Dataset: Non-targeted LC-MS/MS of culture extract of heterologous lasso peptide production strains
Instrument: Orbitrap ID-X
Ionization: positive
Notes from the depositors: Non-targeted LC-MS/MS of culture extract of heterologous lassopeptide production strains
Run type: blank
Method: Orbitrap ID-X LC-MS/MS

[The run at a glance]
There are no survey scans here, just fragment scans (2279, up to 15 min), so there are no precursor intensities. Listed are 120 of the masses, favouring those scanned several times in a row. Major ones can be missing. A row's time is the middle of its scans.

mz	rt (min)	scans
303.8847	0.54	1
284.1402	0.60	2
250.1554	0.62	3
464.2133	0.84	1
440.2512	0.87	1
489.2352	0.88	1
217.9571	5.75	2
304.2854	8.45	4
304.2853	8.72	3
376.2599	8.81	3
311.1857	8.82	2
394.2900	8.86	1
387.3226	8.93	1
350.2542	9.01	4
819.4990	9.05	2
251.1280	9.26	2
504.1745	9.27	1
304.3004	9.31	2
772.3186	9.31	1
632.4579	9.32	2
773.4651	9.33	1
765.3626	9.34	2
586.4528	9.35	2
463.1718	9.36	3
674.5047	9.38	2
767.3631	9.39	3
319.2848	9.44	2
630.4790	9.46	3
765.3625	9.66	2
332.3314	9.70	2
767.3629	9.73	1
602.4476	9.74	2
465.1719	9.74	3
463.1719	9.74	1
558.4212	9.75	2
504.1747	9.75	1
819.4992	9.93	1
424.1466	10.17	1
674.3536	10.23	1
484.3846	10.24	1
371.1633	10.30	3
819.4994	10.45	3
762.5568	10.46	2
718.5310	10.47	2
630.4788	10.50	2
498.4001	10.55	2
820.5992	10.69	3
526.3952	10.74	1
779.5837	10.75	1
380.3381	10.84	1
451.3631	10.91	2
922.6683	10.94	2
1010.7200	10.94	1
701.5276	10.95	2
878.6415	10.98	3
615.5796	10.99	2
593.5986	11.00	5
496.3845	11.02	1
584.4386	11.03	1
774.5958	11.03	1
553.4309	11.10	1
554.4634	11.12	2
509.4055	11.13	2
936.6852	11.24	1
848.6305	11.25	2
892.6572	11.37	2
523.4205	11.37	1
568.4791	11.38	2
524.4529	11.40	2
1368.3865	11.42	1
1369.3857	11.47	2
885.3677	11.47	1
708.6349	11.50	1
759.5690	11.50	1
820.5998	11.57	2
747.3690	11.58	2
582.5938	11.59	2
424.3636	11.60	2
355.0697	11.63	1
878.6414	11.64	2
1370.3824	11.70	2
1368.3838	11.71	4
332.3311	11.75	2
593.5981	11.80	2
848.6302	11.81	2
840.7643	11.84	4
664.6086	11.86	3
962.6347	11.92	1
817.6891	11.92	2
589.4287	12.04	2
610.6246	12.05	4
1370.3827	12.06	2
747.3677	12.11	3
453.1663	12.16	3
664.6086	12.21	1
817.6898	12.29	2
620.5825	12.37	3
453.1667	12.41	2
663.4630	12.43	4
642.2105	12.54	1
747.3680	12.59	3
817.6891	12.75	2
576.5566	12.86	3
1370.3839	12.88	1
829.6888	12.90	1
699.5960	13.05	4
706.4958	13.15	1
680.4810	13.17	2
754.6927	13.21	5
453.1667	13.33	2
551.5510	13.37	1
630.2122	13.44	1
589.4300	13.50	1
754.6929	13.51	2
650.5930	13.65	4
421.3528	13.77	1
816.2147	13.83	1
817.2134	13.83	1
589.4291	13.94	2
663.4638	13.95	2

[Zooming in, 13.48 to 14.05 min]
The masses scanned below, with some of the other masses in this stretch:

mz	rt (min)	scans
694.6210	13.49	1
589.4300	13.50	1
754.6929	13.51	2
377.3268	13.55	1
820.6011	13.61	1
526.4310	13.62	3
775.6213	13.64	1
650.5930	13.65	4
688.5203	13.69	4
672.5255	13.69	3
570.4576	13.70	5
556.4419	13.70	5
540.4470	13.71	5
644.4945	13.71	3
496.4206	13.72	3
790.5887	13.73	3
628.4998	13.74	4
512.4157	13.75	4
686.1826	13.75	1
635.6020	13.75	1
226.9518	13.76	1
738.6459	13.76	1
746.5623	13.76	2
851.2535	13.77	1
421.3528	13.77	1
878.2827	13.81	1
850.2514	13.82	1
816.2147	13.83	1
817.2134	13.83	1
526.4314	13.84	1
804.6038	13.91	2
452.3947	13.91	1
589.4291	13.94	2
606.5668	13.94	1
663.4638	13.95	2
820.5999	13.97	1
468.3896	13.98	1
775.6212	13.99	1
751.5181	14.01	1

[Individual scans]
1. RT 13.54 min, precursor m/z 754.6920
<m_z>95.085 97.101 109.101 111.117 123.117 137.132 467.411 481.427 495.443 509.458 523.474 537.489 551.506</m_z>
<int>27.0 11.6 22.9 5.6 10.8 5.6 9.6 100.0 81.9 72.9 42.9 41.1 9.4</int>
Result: [M+NH4]+ of TG 43:0, C46H88O6 (rule-based lipid annotation). Sum composition; the individual chains are not resolved.
Assigned peaks:
- 137.132 C10H17+
- 123.117 C9H15+
- 111.117 C8H15+
- 109.101 C8H13+
- 97.101 C7H13+
- 95.085 C7H11+

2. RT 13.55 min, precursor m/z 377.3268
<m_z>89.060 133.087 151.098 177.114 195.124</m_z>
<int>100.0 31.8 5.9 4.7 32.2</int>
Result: Ion formula C21H45O5+; adduct and structure open. This ion alone may not settle the call. Estimated probability 0.91.

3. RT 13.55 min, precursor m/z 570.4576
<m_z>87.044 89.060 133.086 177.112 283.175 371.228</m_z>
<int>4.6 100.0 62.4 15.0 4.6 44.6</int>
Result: Ion C29H64NO9+, likely [M+NH4]+ of C29H60O9; structure open. Estimated probability 0.96. Likely class: Organooxygen compounds.
Assigned peaks:
- 371.228 C16H35O9+
- 283.175 C12H27O7+
- 89.060 C4H9O2+
- 87.044 C4H7O2+
Ranked candidates for C29H60O9 [M+NH4]+:
- 26% CCCCCCCCCCCC(C)OCCOCCOCCOCCOCCOCCOCCOCCO
- 14% CCCCCCCCCCCCCOCCOCCOCCOCCOCCOCCOCCOCCO
- 4% CCCCCCCCCCC(CC)OCCOCCOCCOCCOCCOCCOCCOCCO (in silico)
- 3% CCCCCCC(CCCCCC)OCCOCCOCCOCCOCCOCCOCCOCCO (in silico)
- 53% none of these

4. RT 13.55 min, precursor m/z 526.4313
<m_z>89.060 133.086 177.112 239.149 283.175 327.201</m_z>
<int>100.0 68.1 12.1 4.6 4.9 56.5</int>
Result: Ion C27H60NO8+, likely [M+NH4]+ of C27H56O8; structure open. Estimated probability 0.99. Likely class: Organooxygen compounds.
Assigned peaks:
- 327.201 C14H31O8+
- 283.175 C12H27O7+
- 239.149 C10H23O6+
Ranked candidates for C27H56O8 [M+NH4]+:
- 19% CCCCCCCCCCCCCOCCOCCOCCOCCOCCOCCOCCO
- 10% CCCCCCCCCCCC(C)OCCOCCOCCOCCOCCOCCOCCO (in silico)
- 71% none of these

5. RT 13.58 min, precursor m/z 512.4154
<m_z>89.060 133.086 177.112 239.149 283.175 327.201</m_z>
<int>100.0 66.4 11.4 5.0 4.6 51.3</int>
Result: Ion C26H58NO8+, likely [M+NH4]+ of C26H54O8; structure open. Estimated probability 0.96. Likely class: Organooxygen compounds.
Assigned peaks:
- 327.201 C14H31O8+
- 283.175 C12H27O7+
- 239.149 C10H23O6+
- 89.060 C4H9O2+

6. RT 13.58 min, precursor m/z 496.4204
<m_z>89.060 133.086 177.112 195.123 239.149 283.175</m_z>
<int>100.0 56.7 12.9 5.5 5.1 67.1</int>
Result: Ion C26H58NO7+, likely [M+NH4]+ of C26H54O7; structure open. Estimated probability 0.92. Likely class: Organooxygen compounds.
Assigned peaks:
- 283.175 C12H27O7+
- 239.149 C10H23O6+
- 195.123 C8H19O5+

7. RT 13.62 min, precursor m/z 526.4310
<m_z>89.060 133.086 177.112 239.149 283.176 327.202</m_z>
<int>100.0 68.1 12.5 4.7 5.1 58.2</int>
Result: Ion C27H60NO8+, likely [M+NH4]+ of C27H56O8; structure open. Estimated probability 0.99. Likely class: Organooxygen compounds.
Assigned peaks:
- 327.202 C14H31O8+
- 239.149 C10H23O6+
Ranked candidates for C27H56O8 [M+NH4]+:
- 19% CCCCCCCCCCCCCOCCOCCOCCOCCOCCOCCOCCO
- 10% CCCCCCCCCCCC(C)OCCOCCOCCOCCOCCOCCOCCO (in silico)
- 71% none of these

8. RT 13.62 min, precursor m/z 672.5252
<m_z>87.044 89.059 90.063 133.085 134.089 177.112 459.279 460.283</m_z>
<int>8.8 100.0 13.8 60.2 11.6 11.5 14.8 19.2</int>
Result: Ion C34H74NO11+, likely [M+NH4]+ of C34H70O11; structure open. Estimated probability 0.91. Likely class: Organooxygen compounds.
Assigned peaks:
- 459.279 C20H43O11+
- 89.059 C4H9O2+
- 87.044 C4H7O2+
Ranked candidates for C34H70O11 [M+NH4]+:
- 28% CCCCCCCCCCCCCCOCCOCCOCCOCCOCCOCCOCCOCCOCCOCCO
- 5% CCCCCCCCCCCCC(C)OCCOCCOCCOCCOCCOCCOCCOCCOCCOCCO (in silico)
- 67% none of these

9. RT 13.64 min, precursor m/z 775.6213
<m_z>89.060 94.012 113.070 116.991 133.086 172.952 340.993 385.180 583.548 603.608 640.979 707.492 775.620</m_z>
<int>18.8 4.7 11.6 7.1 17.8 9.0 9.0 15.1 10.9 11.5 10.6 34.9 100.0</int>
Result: Small ions: 113.070 C5H9N2O+, 89.060 C4H9O2+. Formula: undetermined. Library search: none.

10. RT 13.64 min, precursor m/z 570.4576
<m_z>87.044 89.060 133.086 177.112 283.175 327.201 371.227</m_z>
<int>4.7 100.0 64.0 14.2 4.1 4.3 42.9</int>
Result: Ion C29H64NO9+, likely [M+NH4]+ of C29H60O9; structure open. Estimated probability 0.96. Likely class: Organooxygen compounds.
Assigned peaks:
- 371.227 C16H35O9+
- 327.201 C14H31O8+
- 283.175 C12H27O7+
- 89.060 C4H9O2+
- 87.044 C4H7O2+
Ranked candidates for C29H60O9 [M+NH4]+:
- 26% CCCCCCCCCCCC(C)OCCOCCOCCOCCOCCOCCOCCOCCO
- 14% CCCCCCCCCCCCCOCCOCCOCCOCCOCCOCCOCCOCCO
- 4% CCCCCCCCCCC(CC)OCCOCCOCCOCCOCCOCCOCCOCCO (in silico)
- 3% CCCCCCC(CCCCCC)OCCOCCOCCOCCOCCOCCOCCOCCO (in silico)
- 53% none of these

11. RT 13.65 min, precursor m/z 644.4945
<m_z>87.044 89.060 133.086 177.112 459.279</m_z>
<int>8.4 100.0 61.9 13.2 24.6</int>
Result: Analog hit: Polidocanol | CCCCCCCCCCCCOCCOCCOCCOCCOCCOCCOCCOCCOCCO | [M+NH4]+ | delta +44.0262 | +C2H4O. 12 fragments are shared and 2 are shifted. Formula C32H66O11, [M+NH4]+. The scaffold is a hypothesis.
Assigned peaks:
- 459.279 C20H43O11+
- 89.060 C4H9O2+
- 87.044 C4H7O2+

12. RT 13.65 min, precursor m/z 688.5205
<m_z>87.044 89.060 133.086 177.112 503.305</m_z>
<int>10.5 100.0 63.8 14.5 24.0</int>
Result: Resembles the [M+NH4]+ spectrum of Polidocanol (CCCCCCCCCCCCOCCOCCOCCOCCOCCOCCOCCOCCOCCO, m/z 600.4681); the precursor differs by +C4H8O2. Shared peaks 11, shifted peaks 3. Likely C34H70O12, observed as [M+NH4]+. The formula is firmer than the structure.
Assigned peaks:
- 503.305 C22H47O12+
- 89.060 C4H9O2+
- 87.044 C4H7O2+

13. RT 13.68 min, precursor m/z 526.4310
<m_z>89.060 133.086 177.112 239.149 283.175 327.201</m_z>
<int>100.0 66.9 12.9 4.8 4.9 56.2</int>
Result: Ion C27H60NO8+, likely [M+NH4]+ of C27H56O8; structure open. Estimated probability 0.99. Likely class: Organooxygen compounds.
Assigned peaks:
- 327.201 C14H31O8+
- 283.175 C12H27O7+
- 239.149 C10H23O6+
Ranked candidates for C27H56O8 [M+NH4]+:
- 19% CCCCCCCCCCCCCOCCOCCOCCOCCOCCOCCOCCO
- 10% CCCCCCCCCCCC(C)OCCOCCOCCOCCOCCOCCOCCO (in silico)
- 71% none of these

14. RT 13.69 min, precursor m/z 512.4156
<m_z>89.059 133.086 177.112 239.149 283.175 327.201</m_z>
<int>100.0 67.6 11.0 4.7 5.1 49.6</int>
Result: Ion C26H58NO8+, likely [M+NH4]+ of C26H54O8; structure open. Estimated probability 0.96. Likely class: Organooxygen compounds.
Assigned peaks:
- 327.201 C14H31O8+
- 283.175 C12H27O7+
- 239.149 C10H23O6+
- 89.059 C4H9O2+

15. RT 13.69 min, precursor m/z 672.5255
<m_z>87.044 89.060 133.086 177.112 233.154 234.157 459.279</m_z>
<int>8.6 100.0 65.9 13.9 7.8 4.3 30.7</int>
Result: Ion C34H74NO11+, likely [M+NH4]+ of C34H70O11; structure open. Estimated probability 0.93. Likely class: Organooxygen compounds.
Assigned peaks:
- 459.279 C20H43O11+
- 233.154 C15H21O2+
- 89.060 C4H9O2+
- 87.044 C4H7O2+
Ranked candidates for C34H70O11 [M+NH4]+:
- 28% CCCCCCCCCCCCCCOCCOCCOCCOCCOCCOCCOCCOCCOCCOCCO
- 5% CCCCCCCCCCCCC(C)OCCOCCOCCOCCOCCOCCOCCOCCOCCOCCO (in silico)
- 67% none of these

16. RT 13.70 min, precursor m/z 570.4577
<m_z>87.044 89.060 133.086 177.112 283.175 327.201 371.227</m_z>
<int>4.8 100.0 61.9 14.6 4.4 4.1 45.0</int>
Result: Ion C29H64NO9+, likely [M+NH4]+ of C29H60O9; structure open. Estimated probability 0.96. Likely class: Organooxygen compounds.
Assigned peaks:
- 371.227 C16H35O9+
- 327.201 C14H31O8+
- 283.175 C12H27O7+
- 89.060 C4H9O2+
- 87.044 C4H7O2+
Ranked candidates for C29H60O9 [M+NH4]+:
- 26% CCCCCCCCCCCC(C)OCCOCCOCCOCCOCCOCCOCCOCCO
- 14% CCCCCCCCCCCCCOCCOCCOCCOCCOCCOCCOCCOCCO
- 4% CCCCCCCCCCC(CC)OCCOCCOCCOCCOCCOCCOCCOCCO (in silico)
- 3% CCCCCCC(CCCCCC)OCCOCCOCCOCCOCCOCCOCCOCCO (in silico)
- 53% none of these

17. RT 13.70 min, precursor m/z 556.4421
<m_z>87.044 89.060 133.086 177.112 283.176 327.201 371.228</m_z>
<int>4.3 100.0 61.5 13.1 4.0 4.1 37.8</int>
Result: [M+NH4]+ of C28H58O9; probably Octaethylene glycol monododecyl ether, CCCCCCCCCCCCOCCOCCOCCOCCOCCOCCOCCOCCO or a near isomer. Estimated probability 0.75. Likely class: Organooxygen compounds.
Assigned peaks:
- 371.228 C16H35O9+
- 327.201 C14H31O8+
- 283.176 C12H27O7+
- 89.060 C4H9O2+
- 87.044 C4H7O2+

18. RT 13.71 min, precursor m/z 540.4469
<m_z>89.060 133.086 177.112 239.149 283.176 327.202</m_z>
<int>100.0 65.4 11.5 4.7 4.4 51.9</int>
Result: Tentatively CCCCCCCCCCCCCCOCCOCCOCCOCCOCCOCCOCCO or a related isomer (C28H58O8, [M+NH4]+). Estimated probability 0.61. Likely class: Organooxygen compounds.
Assigned peaks:
- 327.202 C14H31O8+
- 239.149 C10H23O6+

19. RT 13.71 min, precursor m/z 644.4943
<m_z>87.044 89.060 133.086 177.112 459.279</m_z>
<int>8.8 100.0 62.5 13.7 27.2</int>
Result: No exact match. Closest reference: Polidocanol, CCCCCCCCCCCCOCCOCCOCCOCCOCCOCCOCCOCCOCCO ([M+NH4]+ 600.4681), shifted by +44.0262 (+C2H4O). (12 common, 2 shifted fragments) That gives C32H66O11 ([M+NH4]+). Treat the relationship as a lead only.
Assigned peaks:
- 459.279 C20H43O11+
- 89.060 C4H9O2+
- 87.044 C4H7O2+

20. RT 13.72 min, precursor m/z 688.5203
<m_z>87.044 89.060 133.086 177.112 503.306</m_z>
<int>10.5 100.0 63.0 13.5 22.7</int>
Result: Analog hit: Polidocanol | CCCCCCCCCCCCOCCOCCOCCOCCOCCOCCOCCOCCOCCO | [M+NH4]+ | delta +88.0524 | +C4H8O2. 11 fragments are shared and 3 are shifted. Likely C34H70O12, observed as [M+NH4]+. The link is tentative.
Assigned peaks:
- 503.306 C22H47O12+
- 89.060 C4H9O2+
- 87.044 C4H7O2+

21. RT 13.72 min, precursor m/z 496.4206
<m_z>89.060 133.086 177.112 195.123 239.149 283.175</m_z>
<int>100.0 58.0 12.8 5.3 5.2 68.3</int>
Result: Ion C26H58NO7+, likely [M+NH4]+ of C26H54O7; structure open. Estimated probability 0.92. Likely class: Organooxygen compounds.
Assigned peaks:
- 283.175 C12H27O7+
- 239.149 C10H23O6+
- 195.123 C8H19O5+

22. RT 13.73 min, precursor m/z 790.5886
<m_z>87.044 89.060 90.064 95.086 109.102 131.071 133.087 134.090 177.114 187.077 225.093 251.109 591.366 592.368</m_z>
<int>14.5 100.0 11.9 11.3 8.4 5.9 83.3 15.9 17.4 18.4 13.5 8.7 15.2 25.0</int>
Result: Best ion formula, uncertain: C39H84NO14+. This scan alone may not settle the call.

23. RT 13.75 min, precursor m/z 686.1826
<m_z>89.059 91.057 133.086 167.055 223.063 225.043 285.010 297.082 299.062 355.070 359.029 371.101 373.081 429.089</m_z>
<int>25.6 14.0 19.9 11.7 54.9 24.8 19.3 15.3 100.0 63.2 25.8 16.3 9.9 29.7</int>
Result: Reads as siloxane background ion. Estimated probability 0.95.

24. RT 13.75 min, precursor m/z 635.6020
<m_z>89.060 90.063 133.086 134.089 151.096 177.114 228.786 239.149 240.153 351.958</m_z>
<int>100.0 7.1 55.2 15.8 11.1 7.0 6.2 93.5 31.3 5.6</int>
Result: Small ions: 151.096 C6H15O4+, 89.060 C4H9O2+. Formula: undetermined. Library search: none.

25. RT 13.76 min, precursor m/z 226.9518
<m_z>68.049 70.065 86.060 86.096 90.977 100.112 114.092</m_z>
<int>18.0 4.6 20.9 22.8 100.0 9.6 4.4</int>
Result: Reads as salt cluster ion. Estimated probability 0.97.

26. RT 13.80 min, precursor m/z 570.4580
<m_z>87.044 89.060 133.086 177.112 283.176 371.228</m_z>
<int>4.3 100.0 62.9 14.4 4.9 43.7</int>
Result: Ion C29H64NO9+, likely [M+NH4]+ of C29H60O9; structure open. Estimated probability 0.96. Likely class: Organooxygen compounds.
Assigned peaks:
- 371.228 C16H35O9+
- 89.060 C4H9O2+
- 87.044 C4H7O2+
Ranked candidates for C29H60O9 [M+NH4]+:
- 26% CCCCCCCCCCCC(C)OCCOCCOCCOCCOCCOCCOCCOCCO
- 14% CCCCCCCCCCCCCOCCOCCOCCOCCOCCOCCOCCOCCO
- 4% CCCCCCCCCCC(CC)OCCOCCOCCOCCOCCOCCOCCOCCO (in silico)
- 3% CCCCCCC(CCCCCC)OCCOCCOCCOCCOCCOCCOCCOCCO (in silico)
- 53% none of these

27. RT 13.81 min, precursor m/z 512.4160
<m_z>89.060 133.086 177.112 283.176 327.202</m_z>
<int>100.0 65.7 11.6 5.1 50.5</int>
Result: Ion C26H58NO8+, likely [M+NH4]+ of C26H54O8; structure open. Estimated probability 0.96. Likely class: Organooxygen compounds.
Assigned peaks:
- 89.060 C4H9O2+

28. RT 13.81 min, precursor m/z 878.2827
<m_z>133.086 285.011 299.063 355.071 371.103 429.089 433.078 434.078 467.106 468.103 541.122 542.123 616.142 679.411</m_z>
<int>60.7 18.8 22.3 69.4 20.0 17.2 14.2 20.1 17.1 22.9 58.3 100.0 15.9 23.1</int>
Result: Formula: undetermined. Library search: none.

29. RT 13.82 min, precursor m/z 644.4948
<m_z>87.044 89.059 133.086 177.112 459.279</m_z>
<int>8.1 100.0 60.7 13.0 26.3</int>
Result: Level 3: related to the [M+NH4]+ ion of Polidocanol, CCCCCCCCCCCCOCCOCCOCCOCCOCCOCCOCCOCCOCCO, with +C2H4O (+44.0262 Da). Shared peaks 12, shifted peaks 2. Ion C32H70NO11+, neutral C32H66O11. The link is tentative.
Assigned peaks:
- 459.279 C20H43O11+
- 89.059 C4H9O2+
- 87.044 C4H7O2+

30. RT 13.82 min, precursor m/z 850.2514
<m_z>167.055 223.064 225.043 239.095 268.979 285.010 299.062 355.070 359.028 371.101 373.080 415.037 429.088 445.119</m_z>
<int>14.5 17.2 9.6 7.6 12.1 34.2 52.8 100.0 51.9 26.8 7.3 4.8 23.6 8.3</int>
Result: Reads as siloxane background ion. Estimated probability 0.95.

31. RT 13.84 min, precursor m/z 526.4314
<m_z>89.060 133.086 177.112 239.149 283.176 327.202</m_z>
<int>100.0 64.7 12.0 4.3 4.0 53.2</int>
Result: Ion C27H60NO8+, likely [M+NH4]+ of C27H56O8; structure open. Estimated probability 0.99. Likely class: Organooxygen compounds.
Assigned peaks:
- 239.149 C10H23O6+
Ranked candidates for C27H56O8 [M+NH4]+:
- 19% CCCCCCCCCCCCCOCCOCCOCCOCCOCCOCCOCCO
- 10% CCCCCCCCCCCC(C)OCCOCCOCCOCCOCCOCCOCCO (in silico)
- 71% none of these

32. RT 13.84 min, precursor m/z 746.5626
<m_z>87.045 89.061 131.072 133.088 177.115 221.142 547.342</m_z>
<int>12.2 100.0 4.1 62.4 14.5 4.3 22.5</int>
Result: Best ion formula, uncertain: C37H80NO13+.

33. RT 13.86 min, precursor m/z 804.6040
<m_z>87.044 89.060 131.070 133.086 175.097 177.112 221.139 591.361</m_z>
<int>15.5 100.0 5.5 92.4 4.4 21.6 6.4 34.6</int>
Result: Best ion formula, uncertain: C40H86NO14+. Estimated probability 0.50. Likely class: Organooxygen compounds.
Assigned peaks:
- 175.097 C8H15O4+
- 131.070 C6H11O3+
- 89.060 C4H9O2+
- 87.044 C4H7O2+
Ranked candidates for C40H82O14 [M+NH4]+:
- 42% CCCCCCCCCCCCCCOCCOCCOCCOCCOCCOCCOCCOCCOCCOCCOCCOCCOCCO
- 58% none of these

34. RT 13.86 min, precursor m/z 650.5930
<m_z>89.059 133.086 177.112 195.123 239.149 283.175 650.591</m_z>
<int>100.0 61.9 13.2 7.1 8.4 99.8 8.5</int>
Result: Best ion formula, uncertain: C37H80NO7+. Estimated probability 0.57.
Assigned peaks:
- 650.591 C37H80NO7+ (precursor)
- 283.175 C12H27O7+
- 239.149 C10H23O6+
- 195.123 C8H19O5+
Ranked candidates for C37H76O7 [M+NH4]+:
- 21% CCCCCCCCCCCCCCCCCCCCCCCCCOCCOCCOCCOCCOCCOCCO (in silico)
- 79% none of these

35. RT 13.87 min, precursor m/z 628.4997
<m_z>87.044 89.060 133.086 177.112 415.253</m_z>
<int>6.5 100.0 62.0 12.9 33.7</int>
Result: Tentatively CCCCCCCCCCCCCCOCCOCCOCCOCCOCCOCCOCCOCCOCCO or a related isomer (C32H66O10, [M+NH4]+). Estimated probability 0.66. Likely class: Organooxygen compounds.
Assigned peaks:
- 415.253 C18H39O10+
- 89.060 C4H9O2+
- 87.044 C4H7O2+

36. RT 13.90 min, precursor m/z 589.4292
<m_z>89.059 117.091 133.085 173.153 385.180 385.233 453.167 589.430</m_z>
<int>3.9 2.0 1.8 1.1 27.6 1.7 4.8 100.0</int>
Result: Ion formula C30H62NaO9+; adduct and structure open. This ion alone may not settle the call.

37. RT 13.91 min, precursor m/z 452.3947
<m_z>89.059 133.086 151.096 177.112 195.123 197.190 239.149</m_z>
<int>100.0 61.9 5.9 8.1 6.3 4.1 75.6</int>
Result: [M+NH4]+ of C24H50O6; probably CCCCCCCCCCCCCCOCCOCCOCCOCCOCCO or a near isomer. Estimated probability 0.75. Likely class: Organooxygen compounds.
Assigned peaks:
- 239.149 C10H23O6+
- 197.190 C13H25O+
- 195.123 C8H19O5+
- 151.096 C6H15O4+

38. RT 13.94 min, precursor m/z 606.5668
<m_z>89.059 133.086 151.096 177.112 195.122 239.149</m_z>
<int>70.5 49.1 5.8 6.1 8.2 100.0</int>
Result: Best ion formula, uncertain: C35H76NO6+. Estimated probability 0.67.
Assigned peaks:
- 239.149 C10H23O6+
- 195.122 C8H19O5+
- 151.096 C6H15O4+
Ranked candidates for C35H72O6 [M+NH4]+:
- 17% CCCCCCCCCCCCCCCCCCCCCCCCCOCCOCCOCCOCCOCCO (in silico)
- 83% none of these

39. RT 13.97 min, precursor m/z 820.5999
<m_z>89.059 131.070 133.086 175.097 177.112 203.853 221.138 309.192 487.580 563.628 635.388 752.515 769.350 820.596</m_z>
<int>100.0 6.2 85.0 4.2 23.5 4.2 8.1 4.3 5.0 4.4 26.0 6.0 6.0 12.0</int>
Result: Best ion formula, uncertain: C40H86NO15+. This spectrum alone may not be enough to confirm it. Estimated probability 0.54.
Assigned peaks:
- 820.596 C40H86NO15+ (precursor)
- 221.138 C10H21O5+
- 175.097 C8H15O4+
- 131.070 C6H11O3+
- 89.059 C4H9O2+
Ranked candidates for C40H82O15 [M+NH4]+:
- 25% CCCCCCCCCCCCOCCOCCOCCOCCOCCOCCOCCOCCOCCOCCOCCOCCOCCOCCO
- 75% none of these

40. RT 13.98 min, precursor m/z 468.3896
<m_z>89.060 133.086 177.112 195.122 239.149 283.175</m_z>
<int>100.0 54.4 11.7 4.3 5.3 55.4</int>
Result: Ion C24H54NO7+, likely [M+NH4]+ of C24H50O7; structure open. Estimated probability 0.84. Likely class: Organooxygen compounds.
Assigned peaks:
- 283.175 C12H27O7+
- 239.149 C10H23O6+
- 195.122 C8H19O5+
Ranked candidates for C24H50O7 [M+NH4]+:
- 38% Hexaethylene glycol monododecyl ether, CCCCCCCCCCCCOCCOCCOCCOCCOCCOCCO
- 5% CCCCCCCCCCC(C)OCCOCCOCCOCCOCCOCCO (in silico)
- 57% none of these

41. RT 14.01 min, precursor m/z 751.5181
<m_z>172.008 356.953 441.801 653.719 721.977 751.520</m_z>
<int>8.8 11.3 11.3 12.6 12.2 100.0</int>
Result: Best ion formula, uncertain: C37H76NaO13+. This ion alone may not settle the call.

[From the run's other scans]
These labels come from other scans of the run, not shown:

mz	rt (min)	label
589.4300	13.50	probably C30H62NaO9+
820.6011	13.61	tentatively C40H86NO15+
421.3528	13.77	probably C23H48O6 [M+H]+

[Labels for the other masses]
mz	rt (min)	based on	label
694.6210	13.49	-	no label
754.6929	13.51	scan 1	TG 43:0, C46H88O6 [M+NH4]+
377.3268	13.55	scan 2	probably C21H45O5+
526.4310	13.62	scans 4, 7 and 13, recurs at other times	probably C27H56O8 [M+NH4]+ (perhaps background, or a peak's tail)
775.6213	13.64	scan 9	no label
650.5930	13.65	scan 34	tentatively C37H80NO7+
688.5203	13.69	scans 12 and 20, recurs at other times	probably C34H70O12 [M+NH4]+ (perhaps background, or a peak's tail)
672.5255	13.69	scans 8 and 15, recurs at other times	probably C34H70O11 [M+NH4]+ (perhaps background, or a peak's tail)
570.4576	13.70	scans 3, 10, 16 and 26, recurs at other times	probably C29H60O9 [M+NH4]+ (perhaps background, or a peak's tail)
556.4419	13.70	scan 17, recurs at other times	likely Octaethylene glycol monododecyl ether or an isomer, C28H58O9 [M+NH4]+, usually a lab contaminant (perhaps background, or a peak's tail)
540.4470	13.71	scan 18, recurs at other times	tentatively CCCCCCCCCCCCCCOCCOCCOCCOCCOCCOCCOCCO or an isomer, C28H58O8 [M+NH4]+, usually a lab contaminant (perhaps background, or a peak's tail)
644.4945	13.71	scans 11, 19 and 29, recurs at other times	probably C32H66O11 [M+NH4]+ (perhaps background, or a peak's tail)
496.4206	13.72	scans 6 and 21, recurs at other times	probably C26H54O7 [M+NH4]+ (perhaps background, or a peak's tail)
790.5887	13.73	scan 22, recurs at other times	tentatively C39H84NO14+ (perhaps background, or a peak's tail)
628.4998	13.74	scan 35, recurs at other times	tentatively CCCCCCCCCCCCCCOCCOCCOCCOCCOCCOCCOCCOCCOCCO or an isomer, C32H66O10 [M+NH4]+, usually a lab contaminant (perhaps background, or a peak's tail)
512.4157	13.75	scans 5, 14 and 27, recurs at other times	probably C26H54O8 [M+NH4]+ (perhaps background, or a peak's tail)
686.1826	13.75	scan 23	probably a siloxane background ion
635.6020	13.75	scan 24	no label
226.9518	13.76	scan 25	probably a salt cluster ion
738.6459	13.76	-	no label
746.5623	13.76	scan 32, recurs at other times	tentatively C37H80NO13+ (perhaps background, or a peak's tail)
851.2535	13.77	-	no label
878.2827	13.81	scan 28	no label
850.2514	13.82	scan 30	probably a siloxane background ion
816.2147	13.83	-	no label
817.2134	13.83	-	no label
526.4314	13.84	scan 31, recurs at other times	probably C27H56O8 [M+NH4]+ (perhaps background, or a peak's tail)
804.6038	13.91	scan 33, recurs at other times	tentatively C40H86NO14+ (perhaps background, or a peak's tail)
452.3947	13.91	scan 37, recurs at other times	likely CCCCCCCCCCCCCCOCCOCCOCCOCCOCCO or an isomer, C24H50O6 [M+NH4]+, usually a lab contaminant (perhaps background, or a peak's tail)
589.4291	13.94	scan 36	probably C30H62NaO9+
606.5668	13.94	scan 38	tentatively C35H76NO6+
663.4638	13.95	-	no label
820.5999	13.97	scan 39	tentatively C40H86NO15+
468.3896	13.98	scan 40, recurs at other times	probably C24H50O7 [M+NH4]+ (perhaps background, or a peak's tail)
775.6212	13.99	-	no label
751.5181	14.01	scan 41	tentatively C37H76NaO13+